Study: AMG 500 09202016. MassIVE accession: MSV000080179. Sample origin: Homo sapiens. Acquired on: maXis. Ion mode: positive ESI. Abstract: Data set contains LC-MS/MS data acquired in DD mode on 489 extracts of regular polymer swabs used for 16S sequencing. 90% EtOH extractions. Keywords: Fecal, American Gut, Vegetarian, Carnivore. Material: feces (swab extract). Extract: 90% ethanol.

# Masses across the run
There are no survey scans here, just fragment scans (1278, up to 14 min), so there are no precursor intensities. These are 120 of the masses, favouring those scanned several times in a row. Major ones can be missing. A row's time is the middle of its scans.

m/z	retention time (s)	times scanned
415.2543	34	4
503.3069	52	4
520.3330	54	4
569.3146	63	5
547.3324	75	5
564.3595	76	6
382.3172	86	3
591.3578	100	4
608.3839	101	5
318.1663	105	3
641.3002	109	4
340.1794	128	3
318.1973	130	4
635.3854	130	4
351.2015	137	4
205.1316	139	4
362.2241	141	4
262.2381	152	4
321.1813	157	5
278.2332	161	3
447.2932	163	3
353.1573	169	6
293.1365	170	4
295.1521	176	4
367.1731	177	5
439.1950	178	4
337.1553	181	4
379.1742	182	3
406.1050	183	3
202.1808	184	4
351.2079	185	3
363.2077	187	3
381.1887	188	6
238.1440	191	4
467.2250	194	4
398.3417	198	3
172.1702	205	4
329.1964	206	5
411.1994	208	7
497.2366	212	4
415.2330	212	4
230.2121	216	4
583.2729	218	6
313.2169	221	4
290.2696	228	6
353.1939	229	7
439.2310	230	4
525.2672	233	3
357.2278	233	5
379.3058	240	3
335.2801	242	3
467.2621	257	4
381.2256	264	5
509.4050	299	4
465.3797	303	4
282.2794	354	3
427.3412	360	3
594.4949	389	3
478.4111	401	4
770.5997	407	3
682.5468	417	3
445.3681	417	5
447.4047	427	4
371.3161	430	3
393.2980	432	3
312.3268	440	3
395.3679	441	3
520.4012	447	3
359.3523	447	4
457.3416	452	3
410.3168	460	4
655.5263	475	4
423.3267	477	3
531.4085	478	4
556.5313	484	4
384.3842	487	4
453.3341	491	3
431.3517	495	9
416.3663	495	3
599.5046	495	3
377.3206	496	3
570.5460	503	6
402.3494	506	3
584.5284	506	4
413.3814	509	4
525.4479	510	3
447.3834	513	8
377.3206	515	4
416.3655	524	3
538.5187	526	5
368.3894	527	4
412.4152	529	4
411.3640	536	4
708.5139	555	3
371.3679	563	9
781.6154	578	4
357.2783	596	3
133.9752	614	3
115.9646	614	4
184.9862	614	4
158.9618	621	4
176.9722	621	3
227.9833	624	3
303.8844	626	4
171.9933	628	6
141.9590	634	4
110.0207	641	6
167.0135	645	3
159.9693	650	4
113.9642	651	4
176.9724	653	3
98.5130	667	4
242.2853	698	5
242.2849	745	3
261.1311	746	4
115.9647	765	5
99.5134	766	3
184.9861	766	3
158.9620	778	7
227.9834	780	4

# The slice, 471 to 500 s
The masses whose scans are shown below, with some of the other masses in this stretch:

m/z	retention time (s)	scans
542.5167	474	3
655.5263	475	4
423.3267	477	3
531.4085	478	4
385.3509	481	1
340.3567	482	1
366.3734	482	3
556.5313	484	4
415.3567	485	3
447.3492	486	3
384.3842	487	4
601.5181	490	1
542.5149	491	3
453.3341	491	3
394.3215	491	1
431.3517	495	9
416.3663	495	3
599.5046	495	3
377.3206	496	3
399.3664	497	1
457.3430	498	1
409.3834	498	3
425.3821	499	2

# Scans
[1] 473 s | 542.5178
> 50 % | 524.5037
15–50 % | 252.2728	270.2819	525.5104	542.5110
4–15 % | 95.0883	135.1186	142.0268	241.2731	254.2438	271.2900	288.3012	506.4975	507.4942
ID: C33H68NO4+; most likely C33H67NO4 as [M+H]+. No structure assigned. This scan alone may not settle the call. (p = 0.91)

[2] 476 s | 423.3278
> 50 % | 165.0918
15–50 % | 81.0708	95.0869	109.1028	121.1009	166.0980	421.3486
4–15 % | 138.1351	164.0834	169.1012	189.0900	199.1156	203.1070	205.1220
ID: Ion formula C29H43O2+; adduct and structure open. This scan alone may not settle the call. (p = 0.95)

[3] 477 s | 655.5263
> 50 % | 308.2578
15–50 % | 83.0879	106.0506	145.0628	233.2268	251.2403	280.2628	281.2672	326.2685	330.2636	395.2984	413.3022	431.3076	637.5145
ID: C37H71N2O7+; most likely C37H70N2O7 as [M+H]+. No structure assigned. (p = 0.94)

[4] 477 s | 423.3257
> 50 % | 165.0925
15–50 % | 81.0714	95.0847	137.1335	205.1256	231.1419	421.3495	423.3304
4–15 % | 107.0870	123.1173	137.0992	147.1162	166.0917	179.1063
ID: Peaks explained: 165.0925 C10H13O2+, 95.0847 C7H11+. Ion formula C29H43O2+; adduct and structure open. (p = 1.00)

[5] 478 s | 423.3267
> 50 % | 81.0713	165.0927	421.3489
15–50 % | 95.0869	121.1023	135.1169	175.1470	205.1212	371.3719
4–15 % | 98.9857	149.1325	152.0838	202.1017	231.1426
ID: Ion formula C29H43O2+; adduct and structure open. This scan alone may not settle the call.

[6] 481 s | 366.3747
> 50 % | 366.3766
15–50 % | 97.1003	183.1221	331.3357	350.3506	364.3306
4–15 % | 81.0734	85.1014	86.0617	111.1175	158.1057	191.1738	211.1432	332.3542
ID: Ion formula C24H48NO+; adduct and structure open. This scan alone may not settle the call.

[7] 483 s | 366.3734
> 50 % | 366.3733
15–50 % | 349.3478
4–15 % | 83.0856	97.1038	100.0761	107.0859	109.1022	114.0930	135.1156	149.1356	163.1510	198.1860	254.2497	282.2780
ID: Assigned product ions: 349.3478 C24H45O+, 83.0856 C6H11+. Tentatively the lipid FA 24:1 amide (C24H47NO, [M+H]+). (p = 0.66)

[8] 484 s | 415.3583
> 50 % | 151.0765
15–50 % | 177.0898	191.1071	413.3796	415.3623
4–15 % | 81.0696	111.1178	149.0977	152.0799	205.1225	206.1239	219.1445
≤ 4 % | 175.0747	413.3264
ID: Ion formula probably C28H47O2+. This scan alone may not settle the call. (p = 0.78).
Ranked candidates for C28H46O2 [M+H]+:
- 10% CC(C)=CCCC(C)CCCC(C)CCCC1(C)CCc2cc(O)c(C)c(C)c2O1
- 8% CC(=CCCC(C)CCCC1(C)CCc2cc(O)c(C)c(C)c2O1)CCCC(C)C
- 8% CC(=CCCC1(C)CCc2cc(O)c(C)c(C)c2O1)CCCC(C)CCCC(C)C
- 7% CC(=CCCC(C)CCCC1(C)CCc2c(C)c(O)cc(C)c2O1)CCCC(C)C
- 7% CC(C)=CCCC(C)CCCC(C)CCCC1(C)CCc2c(C)c(O)cc(C)c2O1
- 60% not listed

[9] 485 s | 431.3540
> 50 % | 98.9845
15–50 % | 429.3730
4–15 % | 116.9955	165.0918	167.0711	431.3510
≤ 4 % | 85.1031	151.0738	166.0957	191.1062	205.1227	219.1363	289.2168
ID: Ion formula probably C28H47O3+. This scan alone may not settle the call. Some main peaks are unassigned, so the spectrum may be mixed.

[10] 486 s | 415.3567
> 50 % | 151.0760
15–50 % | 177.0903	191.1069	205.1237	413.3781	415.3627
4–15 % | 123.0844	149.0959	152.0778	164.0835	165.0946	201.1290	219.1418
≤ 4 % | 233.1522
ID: Ion formula probably C28H47O2+. This scan alone may not settle the call. (p = 0.79).
Ranked candidates for C28H46O2 [M+H]+:
- 11% CC(C)=CCCC(C)CCCC(C)CCCC1(C)CCc2cc(O)c(C)c(C)c2O1
- 8% CC(=CCCC1(C)CCc2cc(O)c(C)c(C)c2O1)CCCC(C)CCCC(C)C
- 8% CC(=CCCC(C)CCCC1(C)CCc2cc(O)c(C)c(C)c2O1)CCCC(C)C
- 5% CC(C)=CCCC(C)CCCC(C)CCCC1(C)CCc2c(C)c(O)cc(C)c2O1
- 4% CC(=CCCC(C)CCCC1(C)CCc2c(C)c(O)cc(C)c2O1)CCCC(C)C
- 64% not listed

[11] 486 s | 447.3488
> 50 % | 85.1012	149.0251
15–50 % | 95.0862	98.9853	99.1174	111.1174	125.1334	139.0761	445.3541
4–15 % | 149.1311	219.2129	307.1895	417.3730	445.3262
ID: Fragment formulas: 139.0761 C8H11O2+, 111.1174 C8H15+, 95.0862 C7H11+, 85.1012 C6H13+. Ion formula probably C28H47O4+.

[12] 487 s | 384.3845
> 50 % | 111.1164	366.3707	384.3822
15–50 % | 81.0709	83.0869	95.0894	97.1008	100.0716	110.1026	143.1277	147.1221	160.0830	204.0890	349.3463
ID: Ion formula probably C24H50NO2+.

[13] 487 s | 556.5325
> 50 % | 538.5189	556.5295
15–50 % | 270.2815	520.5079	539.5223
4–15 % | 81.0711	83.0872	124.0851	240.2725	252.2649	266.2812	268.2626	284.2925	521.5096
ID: C34H70NO4+; most likely C34H69NO4 as [M+H]+. No structure assigned. This scan alone may not settle the call. (p = 0.84)

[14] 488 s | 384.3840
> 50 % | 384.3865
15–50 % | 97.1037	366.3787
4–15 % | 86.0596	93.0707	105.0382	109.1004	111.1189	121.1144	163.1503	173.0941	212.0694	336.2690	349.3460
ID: Ion formula probably C24H50NO2+.

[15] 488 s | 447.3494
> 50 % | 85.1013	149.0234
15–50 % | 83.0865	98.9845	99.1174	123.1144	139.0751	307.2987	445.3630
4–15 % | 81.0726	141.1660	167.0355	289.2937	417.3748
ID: Fragments: 149.0234 C8H5O3+, 139.0751 C8H11O2+, 99.1174 C7H15+, 85.1013 C6H13+. Ion formula probably C28H47O4+. (p = 0.68)

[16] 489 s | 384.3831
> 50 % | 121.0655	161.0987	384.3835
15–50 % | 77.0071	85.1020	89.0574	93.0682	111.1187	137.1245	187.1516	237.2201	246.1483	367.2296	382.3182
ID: Ion formula C24H50NO2+; adduct and structure open.

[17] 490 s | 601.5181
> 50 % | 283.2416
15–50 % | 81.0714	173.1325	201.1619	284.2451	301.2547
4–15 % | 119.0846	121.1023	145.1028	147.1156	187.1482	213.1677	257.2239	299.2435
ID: Ion formula probably C39H69O4+. (p = 0.87)

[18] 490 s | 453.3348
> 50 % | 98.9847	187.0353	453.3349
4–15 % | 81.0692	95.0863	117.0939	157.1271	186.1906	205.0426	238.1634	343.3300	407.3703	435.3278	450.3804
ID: Ion formula probably C30H45O3+. This scan alone may not settle the call. Some main peaks are unassigned, so the spectrum may be mixed.

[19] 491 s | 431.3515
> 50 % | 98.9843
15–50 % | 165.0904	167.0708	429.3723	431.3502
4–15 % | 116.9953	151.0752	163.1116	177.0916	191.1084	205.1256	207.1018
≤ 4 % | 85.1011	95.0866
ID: Ion formula probably C28H47O3+. This scan alone may not settle the call. Some main peaks are unassigned, so the spectrum may be mixed.

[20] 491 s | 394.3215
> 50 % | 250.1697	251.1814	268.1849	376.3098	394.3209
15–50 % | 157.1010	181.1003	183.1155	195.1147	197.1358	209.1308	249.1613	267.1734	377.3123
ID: By mass alone: 157.1010 C12H13+.

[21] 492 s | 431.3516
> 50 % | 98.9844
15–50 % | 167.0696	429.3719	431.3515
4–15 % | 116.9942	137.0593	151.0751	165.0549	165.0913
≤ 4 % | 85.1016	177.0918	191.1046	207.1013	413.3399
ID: Ion formula probably C28H47O3+. This scan alone may not settle the call. Some main peaks are unassigned, so the spectrum may be mixed.

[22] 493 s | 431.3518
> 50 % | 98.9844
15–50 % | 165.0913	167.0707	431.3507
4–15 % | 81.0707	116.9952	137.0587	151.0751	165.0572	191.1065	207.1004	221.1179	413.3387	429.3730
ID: Ion formula probably C28H47O3+. This scan alone may not settle the call. Some main peaks are unassigned, so the spectrum may be mixed.

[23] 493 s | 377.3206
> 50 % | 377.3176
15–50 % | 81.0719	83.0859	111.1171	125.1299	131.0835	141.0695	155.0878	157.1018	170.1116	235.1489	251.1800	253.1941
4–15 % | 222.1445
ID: By mass alone: 157.1018 C12H13+, 141.0695 C11H9+, 111.1171 C8H15+, 83.0859 C6H11+.

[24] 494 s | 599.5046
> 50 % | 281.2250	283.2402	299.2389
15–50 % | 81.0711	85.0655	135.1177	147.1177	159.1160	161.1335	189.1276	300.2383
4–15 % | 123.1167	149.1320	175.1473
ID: Ion formula probably C39H67O4+. (p = 0.58)

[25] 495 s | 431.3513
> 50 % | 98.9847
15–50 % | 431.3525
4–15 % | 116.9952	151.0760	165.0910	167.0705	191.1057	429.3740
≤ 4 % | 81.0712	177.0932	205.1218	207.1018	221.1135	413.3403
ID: Ion formula probably C28H47O3+. This scan alone may not settle the call. Some main peaks are unassigned, so the spectrum may be mixed.

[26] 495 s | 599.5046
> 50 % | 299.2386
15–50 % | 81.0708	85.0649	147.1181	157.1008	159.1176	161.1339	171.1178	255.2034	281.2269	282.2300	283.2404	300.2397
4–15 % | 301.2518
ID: Ion formula probably C39H67O4+. (p = 0.58)

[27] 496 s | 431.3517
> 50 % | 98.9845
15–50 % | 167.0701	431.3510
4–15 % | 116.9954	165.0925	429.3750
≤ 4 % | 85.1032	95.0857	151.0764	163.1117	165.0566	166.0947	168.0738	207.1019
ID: Ion formula probably C28H47O3+. This scan alone may not settle the call. Some main peaks are unassigned, so the spectrum may be mixed.

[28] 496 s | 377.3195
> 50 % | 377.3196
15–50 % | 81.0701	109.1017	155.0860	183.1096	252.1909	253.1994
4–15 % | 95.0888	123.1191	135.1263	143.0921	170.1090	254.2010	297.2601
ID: Ion formula C28H41+; adduct and structure open. This scan alone may not settle the call.

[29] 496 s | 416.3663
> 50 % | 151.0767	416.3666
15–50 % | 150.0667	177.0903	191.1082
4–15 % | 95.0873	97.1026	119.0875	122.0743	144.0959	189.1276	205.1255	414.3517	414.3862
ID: By mass alone: 151.0767 C9H11O2+.

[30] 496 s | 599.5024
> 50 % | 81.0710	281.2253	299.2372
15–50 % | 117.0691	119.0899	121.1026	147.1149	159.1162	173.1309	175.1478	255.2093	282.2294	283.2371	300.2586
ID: By mass alone: 121.1026 C9H13+, 81.0710 C6H9+.

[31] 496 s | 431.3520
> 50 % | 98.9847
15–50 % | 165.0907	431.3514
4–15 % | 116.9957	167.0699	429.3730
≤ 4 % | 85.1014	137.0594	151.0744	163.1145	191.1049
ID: Ion formula probably C28H47O3+. This scan alone may not settle the call. Some main peaks are unassigned, so the spectrum may be mixed.

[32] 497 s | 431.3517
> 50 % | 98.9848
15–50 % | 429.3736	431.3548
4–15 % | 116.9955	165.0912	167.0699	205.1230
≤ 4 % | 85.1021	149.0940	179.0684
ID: Ion formula probably C28H47O3+. This scan alone may not settle the call. Some main peaks are unassigned, so the spectrum may be mixed.

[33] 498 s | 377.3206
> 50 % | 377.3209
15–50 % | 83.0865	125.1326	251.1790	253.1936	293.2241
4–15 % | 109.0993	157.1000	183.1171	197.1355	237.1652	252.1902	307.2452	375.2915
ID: Ion formula probably C28H41+. This scan alone may not settle the call.

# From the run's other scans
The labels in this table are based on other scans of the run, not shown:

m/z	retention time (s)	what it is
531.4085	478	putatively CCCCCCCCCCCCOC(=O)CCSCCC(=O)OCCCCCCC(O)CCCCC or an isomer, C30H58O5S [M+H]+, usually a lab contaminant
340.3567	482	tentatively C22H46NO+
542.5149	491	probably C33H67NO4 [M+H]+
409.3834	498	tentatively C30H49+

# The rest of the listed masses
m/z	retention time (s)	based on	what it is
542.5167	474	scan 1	probably C33H67NO4 [M+H]+
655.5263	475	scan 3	probably C37H70N2O7 [M+H]+
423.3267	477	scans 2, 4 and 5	probably C29H43O2+
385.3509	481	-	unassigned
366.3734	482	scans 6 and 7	tentatively FA 24:1 amide, C24H47NO [M+H]+, usually a lab contaminant
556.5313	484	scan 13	probably C34H69NO4 [M+H]+
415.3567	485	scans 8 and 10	tentatively C28H47O2+
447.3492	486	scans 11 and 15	tentatively C28H47O4+
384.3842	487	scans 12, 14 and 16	tentatively C24H50NO2+
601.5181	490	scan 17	tentatively C39H69O4+
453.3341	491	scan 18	tentatively C30H45O3+ (the spectrum may be mixed)
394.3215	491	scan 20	unassigned
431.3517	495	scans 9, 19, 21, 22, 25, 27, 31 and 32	tentatively C28H47O3+ (the spectrum may be mixed)
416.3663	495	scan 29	unassigned
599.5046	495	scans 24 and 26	tentatively C39H67O4+
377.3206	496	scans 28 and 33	probably C28H41+
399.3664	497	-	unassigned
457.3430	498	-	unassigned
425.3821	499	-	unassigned